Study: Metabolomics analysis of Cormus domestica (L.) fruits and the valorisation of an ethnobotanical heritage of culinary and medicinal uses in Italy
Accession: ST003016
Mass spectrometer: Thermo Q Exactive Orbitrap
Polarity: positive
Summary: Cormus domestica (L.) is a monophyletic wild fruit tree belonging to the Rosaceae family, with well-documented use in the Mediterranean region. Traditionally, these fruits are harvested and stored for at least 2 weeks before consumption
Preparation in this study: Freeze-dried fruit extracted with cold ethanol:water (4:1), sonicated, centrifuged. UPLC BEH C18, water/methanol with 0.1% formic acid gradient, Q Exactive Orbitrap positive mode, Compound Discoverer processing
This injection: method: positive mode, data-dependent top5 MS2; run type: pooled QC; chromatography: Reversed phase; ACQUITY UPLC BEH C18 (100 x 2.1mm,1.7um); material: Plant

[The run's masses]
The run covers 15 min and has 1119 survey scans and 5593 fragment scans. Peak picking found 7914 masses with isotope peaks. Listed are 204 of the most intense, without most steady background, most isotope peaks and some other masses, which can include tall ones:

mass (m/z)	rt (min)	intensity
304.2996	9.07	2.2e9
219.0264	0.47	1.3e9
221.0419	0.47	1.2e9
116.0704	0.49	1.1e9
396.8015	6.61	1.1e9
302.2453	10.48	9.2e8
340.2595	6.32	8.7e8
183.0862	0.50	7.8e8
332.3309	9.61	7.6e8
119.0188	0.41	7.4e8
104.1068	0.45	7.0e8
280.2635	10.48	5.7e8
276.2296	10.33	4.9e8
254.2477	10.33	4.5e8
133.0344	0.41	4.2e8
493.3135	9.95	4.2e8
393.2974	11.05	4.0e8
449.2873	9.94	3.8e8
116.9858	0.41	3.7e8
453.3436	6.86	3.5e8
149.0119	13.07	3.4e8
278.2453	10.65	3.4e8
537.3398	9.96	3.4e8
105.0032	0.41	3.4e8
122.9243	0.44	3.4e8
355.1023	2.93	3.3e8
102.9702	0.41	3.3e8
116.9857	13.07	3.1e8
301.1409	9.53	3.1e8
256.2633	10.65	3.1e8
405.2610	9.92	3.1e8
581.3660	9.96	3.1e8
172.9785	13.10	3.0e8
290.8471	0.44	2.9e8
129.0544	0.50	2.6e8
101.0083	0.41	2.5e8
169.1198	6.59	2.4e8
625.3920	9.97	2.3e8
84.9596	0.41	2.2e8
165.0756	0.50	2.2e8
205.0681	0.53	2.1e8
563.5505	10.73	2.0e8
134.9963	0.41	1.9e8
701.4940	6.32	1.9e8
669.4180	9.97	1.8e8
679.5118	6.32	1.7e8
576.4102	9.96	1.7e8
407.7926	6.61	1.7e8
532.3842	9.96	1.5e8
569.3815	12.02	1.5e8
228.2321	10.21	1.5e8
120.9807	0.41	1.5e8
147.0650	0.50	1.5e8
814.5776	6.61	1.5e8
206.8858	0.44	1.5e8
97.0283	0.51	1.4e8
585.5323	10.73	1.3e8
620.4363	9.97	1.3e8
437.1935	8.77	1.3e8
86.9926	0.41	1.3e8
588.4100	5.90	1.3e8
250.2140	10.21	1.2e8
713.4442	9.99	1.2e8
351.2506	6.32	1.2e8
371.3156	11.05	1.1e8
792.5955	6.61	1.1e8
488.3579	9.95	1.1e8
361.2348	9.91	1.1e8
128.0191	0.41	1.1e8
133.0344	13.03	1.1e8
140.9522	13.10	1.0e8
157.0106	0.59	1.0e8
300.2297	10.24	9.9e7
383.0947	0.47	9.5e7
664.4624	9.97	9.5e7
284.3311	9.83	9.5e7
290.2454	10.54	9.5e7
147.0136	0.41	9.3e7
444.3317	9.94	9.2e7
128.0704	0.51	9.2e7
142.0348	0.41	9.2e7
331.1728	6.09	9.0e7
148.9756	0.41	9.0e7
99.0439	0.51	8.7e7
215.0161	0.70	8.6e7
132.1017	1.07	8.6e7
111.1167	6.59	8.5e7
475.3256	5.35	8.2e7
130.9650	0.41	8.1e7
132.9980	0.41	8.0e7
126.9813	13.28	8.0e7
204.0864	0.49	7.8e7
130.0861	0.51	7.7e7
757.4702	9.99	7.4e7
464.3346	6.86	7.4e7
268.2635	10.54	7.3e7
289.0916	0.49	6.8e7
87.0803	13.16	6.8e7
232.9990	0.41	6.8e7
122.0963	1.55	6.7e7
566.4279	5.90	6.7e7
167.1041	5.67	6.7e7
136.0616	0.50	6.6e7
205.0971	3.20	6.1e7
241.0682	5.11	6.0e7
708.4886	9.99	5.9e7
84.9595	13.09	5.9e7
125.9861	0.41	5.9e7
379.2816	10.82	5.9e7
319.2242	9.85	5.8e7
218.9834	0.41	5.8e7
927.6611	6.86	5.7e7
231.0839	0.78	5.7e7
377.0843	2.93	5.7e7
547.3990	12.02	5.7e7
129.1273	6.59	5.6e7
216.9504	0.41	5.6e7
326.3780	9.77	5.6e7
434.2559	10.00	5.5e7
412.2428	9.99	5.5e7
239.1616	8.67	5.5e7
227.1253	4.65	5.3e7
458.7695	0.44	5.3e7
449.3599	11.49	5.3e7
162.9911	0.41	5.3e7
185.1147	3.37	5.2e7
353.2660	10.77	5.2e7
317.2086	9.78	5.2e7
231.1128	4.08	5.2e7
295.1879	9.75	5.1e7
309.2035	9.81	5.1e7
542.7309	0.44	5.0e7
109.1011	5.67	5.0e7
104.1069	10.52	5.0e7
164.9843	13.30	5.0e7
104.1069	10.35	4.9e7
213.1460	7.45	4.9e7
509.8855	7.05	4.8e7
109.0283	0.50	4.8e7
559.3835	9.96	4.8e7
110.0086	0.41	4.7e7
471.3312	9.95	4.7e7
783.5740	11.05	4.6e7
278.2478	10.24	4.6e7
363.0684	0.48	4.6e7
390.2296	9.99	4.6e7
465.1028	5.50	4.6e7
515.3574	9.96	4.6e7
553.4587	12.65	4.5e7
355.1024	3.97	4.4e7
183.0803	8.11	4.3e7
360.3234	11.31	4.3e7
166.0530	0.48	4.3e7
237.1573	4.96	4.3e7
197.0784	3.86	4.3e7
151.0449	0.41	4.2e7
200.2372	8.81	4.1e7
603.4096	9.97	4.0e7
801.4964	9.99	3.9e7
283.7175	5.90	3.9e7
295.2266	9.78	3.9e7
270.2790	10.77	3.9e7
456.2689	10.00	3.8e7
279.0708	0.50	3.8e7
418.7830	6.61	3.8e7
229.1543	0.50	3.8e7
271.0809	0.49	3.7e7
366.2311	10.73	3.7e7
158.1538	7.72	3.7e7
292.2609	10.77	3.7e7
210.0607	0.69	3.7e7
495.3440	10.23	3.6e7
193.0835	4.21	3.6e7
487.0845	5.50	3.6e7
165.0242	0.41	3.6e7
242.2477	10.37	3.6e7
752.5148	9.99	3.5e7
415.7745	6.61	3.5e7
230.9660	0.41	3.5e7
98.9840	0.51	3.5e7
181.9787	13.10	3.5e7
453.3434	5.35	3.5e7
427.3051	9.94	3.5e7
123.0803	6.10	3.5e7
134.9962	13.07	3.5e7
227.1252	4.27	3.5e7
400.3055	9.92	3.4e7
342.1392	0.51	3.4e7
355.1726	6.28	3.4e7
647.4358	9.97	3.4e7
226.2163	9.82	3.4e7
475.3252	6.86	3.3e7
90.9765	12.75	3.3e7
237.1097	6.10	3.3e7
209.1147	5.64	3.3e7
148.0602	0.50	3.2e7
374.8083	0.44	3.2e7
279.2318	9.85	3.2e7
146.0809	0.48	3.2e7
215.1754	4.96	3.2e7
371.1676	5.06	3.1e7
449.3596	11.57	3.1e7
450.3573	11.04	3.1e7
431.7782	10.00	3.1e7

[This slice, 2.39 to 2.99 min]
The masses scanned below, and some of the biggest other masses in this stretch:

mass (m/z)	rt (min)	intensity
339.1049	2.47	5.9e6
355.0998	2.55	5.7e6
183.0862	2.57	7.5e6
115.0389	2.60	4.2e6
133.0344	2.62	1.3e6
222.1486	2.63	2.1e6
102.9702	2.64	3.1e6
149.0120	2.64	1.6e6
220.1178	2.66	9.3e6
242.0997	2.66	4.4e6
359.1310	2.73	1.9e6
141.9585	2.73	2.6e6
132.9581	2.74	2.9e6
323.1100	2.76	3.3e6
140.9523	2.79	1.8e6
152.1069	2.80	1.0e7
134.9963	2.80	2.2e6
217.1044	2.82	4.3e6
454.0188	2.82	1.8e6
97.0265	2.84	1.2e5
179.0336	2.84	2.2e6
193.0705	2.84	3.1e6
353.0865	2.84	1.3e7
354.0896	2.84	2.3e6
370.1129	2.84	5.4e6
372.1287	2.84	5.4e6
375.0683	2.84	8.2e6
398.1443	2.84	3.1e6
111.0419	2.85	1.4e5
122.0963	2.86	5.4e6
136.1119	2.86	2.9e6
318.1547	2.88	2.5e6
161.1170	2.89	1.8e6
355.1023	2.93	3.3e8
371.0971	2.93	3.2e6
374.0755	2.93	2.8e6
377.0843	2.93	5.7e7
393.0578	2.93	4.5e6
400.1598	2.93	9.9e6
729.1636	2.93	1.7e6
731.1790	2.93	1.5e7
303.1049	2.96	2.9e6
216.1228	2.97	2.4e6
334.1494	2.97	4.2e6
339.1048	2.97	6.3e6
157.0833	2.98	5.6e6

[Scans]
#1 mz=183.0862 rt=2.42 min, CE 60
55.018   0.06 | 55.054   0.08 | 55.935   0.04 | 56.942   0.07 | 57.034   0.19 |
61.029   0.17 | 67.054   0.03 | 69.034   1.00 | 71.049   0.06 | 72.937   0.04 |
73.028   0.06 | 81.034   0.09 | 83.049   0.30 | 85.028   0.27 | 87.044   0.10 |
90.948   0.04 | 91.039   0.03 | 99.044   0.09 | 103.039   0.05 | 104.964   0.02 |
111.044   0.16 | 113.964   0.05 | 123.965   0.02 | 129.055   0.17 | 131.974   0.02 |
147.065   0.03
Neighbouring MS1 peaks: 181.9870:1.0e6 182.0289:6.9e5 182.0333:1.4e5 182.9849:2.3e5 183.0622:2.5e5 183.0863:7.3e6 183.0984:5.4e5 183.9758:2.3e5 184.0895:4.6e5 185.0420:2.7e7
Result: [M+H]+ of C6H14O6. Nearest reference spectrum Mannitol, OCC(O)C(O)C(O)C(O)CO; the fit is partial, so an isomer is as likely.

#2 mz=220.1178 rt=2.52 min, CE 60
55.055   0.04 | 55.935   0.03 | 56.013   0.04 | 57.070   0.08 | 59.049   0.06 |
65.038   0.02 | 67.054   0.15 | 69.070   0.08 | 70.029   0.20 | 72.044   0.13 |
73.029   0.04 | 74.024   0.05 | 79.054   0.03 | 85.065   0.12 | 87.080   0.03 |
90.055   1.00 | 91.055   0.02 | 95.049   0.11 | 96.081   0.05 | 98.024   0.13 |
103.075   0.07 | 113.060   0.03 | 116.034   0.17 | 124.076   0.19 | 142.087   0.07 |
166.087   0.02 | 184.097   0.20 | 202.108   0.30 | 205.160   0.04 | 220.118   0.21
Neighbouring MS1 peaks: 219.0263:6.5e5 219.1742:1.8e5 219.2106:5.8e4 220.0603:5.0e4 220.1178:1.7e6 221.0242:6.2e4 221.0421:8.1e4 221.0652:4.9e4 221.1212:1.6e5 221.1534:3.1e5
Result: Putatively pantothenic acid (C9H17NO5, [M+H]+): CC(C)(CO)C(O)C(=O)NCCC(=O)O

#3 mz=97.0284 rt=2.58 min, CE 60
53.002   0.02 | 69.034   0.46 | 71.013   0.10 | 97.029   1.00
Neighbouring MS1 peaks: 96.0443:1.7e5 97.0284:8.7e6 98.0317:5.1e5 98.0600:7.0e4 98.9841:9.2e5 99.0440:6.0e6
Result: The ion is C5H5O2+. (p = 1.00)

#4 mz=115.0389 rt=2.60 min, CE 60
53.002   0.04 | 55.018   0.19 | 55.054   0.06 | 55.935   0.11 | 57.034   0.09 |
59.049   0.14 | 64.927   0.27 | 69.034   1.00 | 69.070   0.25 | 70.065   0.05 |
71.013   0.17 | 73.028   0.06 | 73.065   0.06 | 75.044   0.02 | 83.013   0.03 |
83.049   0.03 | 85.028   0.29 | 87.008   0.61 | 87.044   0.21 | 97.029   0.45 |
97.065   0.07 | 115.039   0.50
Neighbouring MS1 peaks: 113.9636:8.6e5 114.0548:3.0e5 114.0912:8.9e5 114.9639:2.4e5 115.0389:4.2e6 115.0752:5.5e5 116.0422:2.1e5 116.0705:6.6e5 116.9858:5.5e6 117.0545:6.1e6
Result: Fragment formulas: 97.029 C5H5O2+, 87.008 C3H3O3+, 85.028 C4H5O2+, 69.034 C4H5O+. The ion is C5H7O3+. (p = 1.00)

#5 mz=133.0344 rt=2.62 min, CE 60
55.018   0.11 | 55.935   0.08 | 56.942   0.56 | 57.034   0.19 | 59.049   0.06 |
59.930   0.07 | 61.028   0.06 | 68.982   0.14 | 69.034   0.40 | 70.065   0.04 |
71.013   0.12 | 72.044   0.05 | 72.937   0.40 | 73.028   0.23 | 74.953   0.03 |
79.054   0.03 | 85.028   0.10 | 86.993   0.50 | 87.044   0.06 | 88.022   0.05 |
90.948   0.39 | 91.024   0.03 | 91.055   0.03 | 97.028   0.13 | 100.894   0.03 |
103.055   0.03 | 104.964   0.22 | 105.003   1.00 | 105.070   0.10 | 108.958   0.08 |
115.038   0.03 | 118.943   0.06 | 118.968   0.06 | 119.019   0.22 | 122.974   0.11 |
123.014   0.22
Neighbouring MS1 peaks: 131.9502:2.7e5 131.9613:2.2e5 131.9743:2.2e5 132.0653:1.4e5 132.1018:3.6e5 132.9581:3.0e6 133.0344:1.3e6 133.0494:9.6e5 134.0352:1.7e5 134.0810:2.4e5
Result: Likely magnesium adduct ion: MgC3H9O4+. (p = 0.83) The spectrum may be mixed.

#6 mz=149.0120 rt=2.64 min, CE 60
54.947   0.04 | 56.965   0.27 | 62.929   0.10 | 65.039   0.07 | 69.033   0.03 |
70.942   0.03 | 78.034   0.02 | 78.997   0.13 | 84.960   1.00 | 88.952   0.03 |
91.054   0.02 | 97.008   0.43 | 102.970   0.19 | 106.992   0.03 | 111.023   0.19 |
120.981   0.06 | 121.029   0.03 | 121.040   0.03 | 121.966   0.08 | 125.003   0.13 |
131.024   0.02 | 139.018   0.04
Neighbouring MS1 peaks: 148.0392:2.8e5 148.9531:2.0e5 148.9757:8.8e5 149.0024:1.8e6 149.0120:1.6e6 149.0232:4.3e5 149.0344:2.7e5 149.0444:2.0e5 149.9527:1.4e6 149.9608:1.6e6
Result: Likely calcium adduct ion: CaC3H9O4+. (p = 0.54) The spectrum may be mixed.

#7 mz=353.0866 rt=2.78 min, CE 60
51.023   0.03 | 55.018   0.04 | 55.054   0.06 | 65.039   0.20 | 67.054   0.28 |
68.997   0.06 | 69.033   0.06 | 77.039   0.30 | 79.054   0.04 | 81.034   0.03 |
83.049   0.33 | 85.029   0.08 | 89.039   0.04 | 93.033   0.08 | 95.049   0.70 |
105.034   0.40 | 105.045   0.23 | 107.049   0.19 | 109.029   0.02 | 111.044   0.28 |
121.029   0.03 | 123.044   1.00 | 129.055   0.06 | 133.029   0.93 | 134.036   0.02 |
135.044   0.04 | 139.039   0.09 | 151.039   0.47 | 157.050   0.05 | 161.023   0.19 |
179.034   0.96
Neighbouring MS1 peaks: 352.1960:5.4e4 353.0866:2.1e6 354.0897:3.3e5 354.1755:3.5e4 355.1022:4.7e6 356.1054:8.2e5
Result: Tentatively Chlorogenoquinone (Not validated), O=C(C=CC1=CC(=O)C(=O)C=C1)OC1CC(O)(C(=O)O)CC(O)C1O or a related isomer (C16H16O9, [M+H]+). (p = 0.59).
Candidates for C16H16O9 [M+H]+, with the chance of each: Chlorogenoquinone (Not validated), O=C(C=CC1=CC(=O)C(=O)C=C1)OC1CC(O)(C(=O)O)CC(O)C1O: 30% | something else: 70%

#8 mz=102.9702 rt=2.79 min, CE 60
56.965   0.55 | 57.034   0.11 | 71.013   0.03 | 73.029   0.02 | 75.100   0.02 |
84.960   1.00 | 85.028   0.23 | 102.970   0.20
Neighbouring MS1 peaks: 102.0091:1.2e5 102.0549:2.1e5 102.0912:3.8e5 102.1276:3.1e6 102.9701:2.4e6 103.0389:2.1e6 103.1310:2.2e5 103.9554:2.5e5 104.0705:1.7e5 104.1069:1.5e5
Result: Neutral losses: H2O to 84.960, CH2O2 to 56.965. Formula: undetermined. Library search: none. The spectrum may be mixed.

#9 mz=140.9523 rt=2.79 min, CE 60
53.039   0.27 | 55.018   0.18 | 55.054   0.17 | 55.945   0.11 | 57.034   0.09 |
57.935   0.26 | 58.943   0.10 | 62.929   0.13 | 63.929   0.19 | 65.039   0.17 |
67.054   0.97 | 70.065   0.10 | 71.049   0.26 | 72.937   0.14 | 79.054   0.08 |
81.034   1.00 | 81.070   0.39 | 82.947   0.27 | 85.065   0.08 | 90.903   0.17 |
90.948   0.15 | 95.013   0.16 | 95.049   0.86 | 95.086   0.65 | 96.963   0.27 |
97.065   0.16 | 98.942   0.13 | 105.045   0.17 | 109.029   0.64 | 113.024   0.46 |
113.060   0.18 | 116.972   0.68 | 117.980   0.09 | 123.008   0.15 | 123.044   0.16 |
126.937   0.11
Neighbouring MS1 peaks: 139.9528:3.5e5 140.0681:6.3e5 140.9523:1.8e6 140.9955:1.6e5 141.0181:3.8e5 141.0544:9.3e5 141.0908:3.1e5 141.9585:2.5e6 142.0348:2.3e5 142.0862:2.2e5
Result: Formula: undetermined. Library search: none. The spectrum may be mixed.

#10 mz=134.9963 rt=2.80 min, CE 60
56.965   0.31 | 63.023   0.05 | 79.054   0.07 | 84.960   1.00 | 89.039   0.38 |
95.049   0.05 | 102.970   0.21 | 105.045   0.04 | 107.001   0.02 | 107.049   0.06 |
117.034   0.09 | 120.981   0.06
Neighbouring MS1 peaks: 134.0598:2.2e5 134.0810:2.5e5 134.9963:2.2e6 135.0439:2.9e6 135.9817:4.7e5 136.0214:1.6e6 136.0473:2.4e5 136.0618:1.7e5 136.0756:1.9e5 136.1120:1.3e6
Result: Likely calcium adduct ion: CaC2H7O4+. (p = 0.78) The spectrum may be mixed.

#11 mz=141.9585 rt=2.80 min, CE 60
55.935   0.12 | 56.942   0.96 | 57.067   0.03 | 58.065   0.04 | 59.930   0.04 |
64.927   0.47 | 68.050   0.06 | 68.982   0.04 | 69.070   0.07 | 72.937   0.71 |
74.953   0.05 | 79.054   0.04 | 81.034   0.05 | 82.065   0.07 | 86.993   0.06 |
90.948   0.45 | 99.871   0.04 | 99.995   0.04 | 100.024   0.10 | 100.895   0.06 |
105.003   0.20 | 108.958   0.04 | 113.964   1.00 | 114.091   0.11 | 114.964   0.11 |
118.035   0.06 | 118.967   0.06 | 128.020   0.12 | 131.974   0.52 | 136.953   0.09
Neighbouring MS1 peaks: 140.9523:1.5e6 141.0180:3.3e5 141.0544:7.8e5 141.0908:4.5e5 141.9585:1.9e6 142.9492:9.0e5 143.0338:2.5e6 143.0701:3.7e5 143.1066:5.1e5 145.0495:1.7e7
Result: Likely inorganic or metal-containing ion. (p = 0.80)

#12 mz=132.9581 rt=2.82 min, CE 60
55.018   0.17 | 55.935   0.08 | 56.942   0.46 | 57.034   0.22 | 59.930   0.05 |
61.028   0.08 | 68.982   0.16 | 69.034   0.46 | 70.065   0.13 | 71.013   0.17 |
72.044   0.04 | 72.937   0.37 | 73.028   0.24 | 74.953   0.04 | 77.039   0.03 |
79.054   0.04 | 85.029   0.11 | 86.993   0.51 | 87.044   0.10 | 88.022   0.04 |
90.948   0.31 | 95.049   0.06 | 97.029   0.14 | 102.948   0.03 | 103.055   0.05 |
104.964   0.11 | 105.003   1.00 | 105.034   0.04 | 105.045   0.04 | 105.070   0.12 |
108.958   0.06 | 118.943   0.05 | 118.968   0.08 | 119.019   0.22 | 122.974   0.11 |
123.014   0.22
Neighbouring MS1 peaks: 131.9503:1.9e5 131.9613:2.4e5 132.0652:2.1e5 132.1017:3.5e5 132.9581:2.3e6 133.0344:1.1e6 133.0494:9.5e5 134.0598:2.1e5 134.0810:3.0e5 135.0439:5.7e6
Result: Likely iron adduct ion: FeC2H5O3+. (p = 0.97) The spectrum may be mixed.

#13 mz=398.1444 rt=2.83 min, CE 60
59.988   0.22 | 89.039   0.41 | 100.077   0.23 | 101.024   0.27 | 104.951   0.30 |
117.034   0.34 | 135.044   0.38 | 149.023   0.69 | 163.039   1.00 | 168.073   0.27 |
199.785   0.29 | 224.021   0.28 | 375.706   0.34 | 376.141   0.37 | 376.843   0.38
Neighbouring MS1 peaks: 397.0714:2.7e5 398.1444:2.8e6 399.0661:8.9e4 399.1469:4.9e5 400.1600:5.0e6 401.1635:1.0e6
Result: Fragment formulas: 163.039 C9H7O3+, 149.023 C8H5O3+. Tentative composition C18H24NO9+. (p = 0.65)

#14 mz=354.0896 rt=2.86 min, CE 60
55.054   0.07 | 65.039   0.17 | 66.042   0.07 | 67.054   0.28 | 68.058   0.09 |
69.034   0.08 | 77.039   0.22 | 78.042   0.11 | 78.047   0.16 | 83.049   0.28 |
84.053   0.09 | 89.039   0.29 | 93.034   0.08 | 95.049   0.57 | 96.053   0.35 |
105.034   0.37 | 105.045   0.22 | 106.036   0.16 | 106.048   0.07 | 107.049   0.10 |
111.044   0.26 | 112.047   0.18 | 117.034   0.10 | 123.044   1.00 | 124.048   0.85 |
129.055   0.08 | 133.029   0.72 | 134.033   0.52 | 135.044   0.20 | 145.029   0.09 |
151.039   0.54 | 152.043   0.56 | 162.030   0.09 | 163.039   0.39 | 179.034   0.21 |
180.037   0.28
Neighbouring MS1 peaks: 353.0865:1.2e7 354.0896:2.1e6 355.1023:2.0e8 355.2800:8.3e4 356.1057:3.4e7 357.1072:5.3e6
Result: Tentatively Chlorogenoquinone (Not validated), O=C(C=CC1=CC(=O)C(=O)C=C1)OC1CC(O)(C(=O)O)CC(O)C1O or a related isomer (C16H16O9, [M+H]+). What was isolated is the M+1 isotope of that ion. (p = 0.53)

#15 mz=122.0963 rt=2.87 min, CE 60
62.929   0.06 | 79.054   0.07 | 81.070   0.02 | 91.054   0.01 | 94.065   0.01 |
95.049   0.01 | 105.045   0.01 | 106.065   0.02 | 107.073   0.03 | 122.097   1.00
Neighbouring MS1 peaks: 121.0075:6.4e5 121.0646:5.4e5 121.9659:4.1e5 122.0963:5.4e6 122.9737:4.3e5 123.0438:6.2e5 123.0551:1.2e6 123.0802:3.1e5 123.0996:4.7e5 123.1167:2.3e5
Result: Neutral losses: C2H4 to 94.065, CH5N to 91.054. Assigned product ions: 106.065 C7H8N+, 79.054 C6H7+. Ion C8H12N+, likely [M+H]+ of C8H11N; structure open. (p = 0.80). Class: Pyridines and derivatives.
Candidates for C8H11N [M+H]+, with the chance of each: 2,4,6-Trimethylpyridine, Cc1cc(C)nc(C)c1: 43% | 2,3,6-trimethylpyridine, Cc1ccc(C)c(C)n1: 4% | something else: 53%

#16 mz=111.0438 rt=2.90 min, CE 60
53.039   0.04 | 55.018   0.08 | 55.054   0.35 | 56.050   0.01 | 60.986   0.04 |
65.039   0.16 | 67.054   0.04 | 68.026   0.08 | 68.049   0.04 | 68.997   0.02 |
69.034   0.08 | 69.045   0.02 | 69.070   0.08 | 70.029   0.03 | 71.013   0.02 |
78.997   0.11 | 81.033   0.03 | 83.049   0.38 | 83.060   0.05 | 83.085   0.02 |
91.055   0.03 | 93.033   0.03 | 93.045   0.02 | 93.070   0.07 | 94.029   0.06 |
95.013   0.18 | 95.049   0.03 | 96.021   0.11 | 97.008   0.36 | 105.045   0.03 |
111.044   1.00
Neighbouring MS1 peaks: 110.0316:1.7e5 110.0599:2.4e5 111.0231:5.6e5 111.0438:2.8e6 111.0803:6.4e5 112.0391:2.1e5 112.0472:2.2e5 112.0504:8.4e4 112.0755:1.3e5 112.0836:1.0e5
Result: Neutral losses: CO to 83.049, C2H2O to 69.034, CO2 to 67.054, CH2O2 to 65.039. Ion C6H7O2+, likely [M+H]+ of C6H6O2; structure open. (p = 0.85).
Candidates for C6H6O2 [M+H]+, with the chance of each: 2-Acetylfuran, CC(=O)c1ccco1: 12% | Hydroquinone, Oc1ccc(O)cc1: 6% | Resorcinol, Oc1cccc(O)c1: 6% | Catechol, Oc1ccccc1O: 4% | something else: 72%

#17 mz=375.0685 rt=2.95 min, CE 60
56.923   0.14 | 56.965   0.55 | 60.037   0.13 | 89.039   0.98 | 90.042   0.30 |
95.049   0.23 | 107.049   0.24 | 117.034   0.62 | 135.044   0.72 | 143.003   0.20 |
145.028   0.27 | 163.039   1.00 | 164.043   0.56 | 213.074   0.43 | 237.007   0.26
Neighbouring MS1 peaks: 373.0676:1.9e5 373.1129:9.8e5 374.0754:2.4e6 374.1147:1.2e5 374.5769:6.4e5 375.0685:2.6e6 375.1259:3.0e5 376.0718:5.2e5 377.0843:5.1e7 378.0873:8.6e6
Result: Elutes with scan 7, and the two masses fit one molecule, C16H16O9, as [M+H]+ there and [M+Na]+ here. The ion is then C16H16NaO9+.

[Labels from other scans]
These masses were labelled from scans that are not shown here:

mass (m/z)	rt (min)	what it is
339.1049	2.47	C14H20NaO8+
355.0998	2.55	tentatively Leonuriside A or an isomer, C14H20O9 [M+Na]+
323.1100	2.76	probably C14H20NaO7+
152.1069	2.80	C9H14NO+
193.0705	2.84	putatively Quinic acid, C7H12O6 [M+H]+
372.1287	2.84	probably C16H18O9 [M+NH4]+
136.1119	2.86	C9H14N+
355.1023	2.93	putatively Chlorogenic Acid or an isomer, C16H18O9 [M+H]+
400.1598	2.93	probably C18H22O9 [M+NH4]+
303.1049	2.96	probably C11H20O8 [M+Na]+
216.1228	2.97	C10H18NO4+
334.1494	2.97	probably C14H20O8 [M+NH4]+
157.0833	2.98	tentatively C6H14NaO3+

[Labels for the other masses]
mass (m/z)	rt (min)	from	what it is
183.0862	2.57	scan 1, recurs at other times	tentatively Mannitol or an isomer, C6H14O6 [M+H]+ (perhaps background, or a peak's tail)
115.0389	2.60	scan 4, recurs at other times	C5H7O3+ (perhaps background, or a peak's tail)
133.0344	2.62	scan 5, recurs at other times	probably a magnesium adduct ion (perhaps background, or a peak's tail)
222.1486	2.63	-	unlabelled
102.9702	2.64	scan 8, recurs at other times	unlabelled (perhaps background, or a peak's tail)
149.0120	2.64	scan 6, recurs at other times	probably a calcium adduct ion (perhaps background, or a peak's tail)
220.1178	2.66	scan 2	putatively pantothenic acid, C9H17NO5 [M+H]+
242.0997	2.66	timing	probably [M+Na]+ of the molecule that gives 220.1178 (putatively pantothenic acid)
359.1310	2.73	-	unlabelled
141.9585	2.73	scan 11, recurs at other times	probably an inorganic or metal-containing ion (perhaps background, or a peak's tail)
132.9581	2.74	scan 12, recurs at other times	probably an iron adduct ion (perhaps background, or a peak's tail)
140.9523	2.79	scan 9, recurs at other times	unlabelled (perhaps background, or a peak's tail)
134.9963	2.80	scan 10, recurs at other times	probably a calcium adduct ion (perhaps background, or a peak's tail)
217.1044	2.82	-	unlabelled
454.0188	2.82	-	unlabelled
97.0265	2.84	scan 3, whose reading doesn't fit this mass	unlabelled
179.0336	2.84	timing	probably an in-source fragment of the molecule that gives 353.0865 (tentatively Chlorogenoquinone (Not validated) or an isomer)
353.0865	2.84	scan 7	tentatively Chlorogenoquinone (Not validated) or an isomer, C16H16O9 [M+H]+
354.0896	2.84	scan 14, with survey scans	probably an isotope peak of 353.0865
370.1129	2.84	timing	probably [M+NH4]+ of the molecule that gives 353.0865 (tentatively Chlorogenoquinone (Not validated) or an isomer)
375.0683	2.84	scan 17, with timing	probably [M+Na]+ of the molecule that gives 353.0865 (tentatively Chlorogenoquinone (Not validated) or an isomer)
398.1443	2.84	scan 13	tentatively C18H24NO9+
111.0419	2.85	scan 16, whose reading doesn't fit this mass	unlabelled
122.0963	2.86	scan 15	probably C8H11N [M+H]+
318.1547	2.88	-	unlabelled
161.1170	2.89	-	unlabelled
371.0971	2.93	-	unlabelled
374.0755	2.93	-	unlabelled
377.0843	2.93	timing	probably [M+Na]+ of the molecule that gives 355.1023 (putatively Chlorogenic Acid or an isomer)
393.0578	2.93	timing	probably [M+K]+ of the molecule that gives 355.1023 (putatively Chlorogenic Acid or an isomer)
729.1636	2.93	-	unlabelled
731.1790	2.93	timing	probably [2M+Na]+ of the molecule that gives 355.1023 (putatively Chlorogenic Acid or an isomer)
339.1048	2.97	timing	probably [M+Na]+ of the molecule that gives 334.1494 (C14H20O8)

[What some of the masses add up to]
- At 2.66 min, 2 masses probably come from one molecule, putatively pantothenic acid (C9H17NO5): 220.1178 [M+H]+ and 242.0997 [M+Na]+.
- At 2.84 min, 4 masses probably come from one molecule, tentatively Chlorogenoquinone (Not validated) or an isomer (C16H16O9): 353.0865 [M+H]+, 375.0683 [M+Na]+, 370.1129 [M+NH4]+ and 179.0336 fragment.
- At 2.93 min, 4 masses probably come from one molecule, putatively Chlorogenic Acid or an isomer (C16H18O9): 355.1023 [M+H]+, 377.0843 [M+Na]+, 393.0578 [M+K]+ and 731.1790 [2M+Na]+.
- At 2.97 min, 2 masses probably come from one molecule, C14H20O8: 334.1494 [M+NH4]+ and 339.1048 [M+Na]+.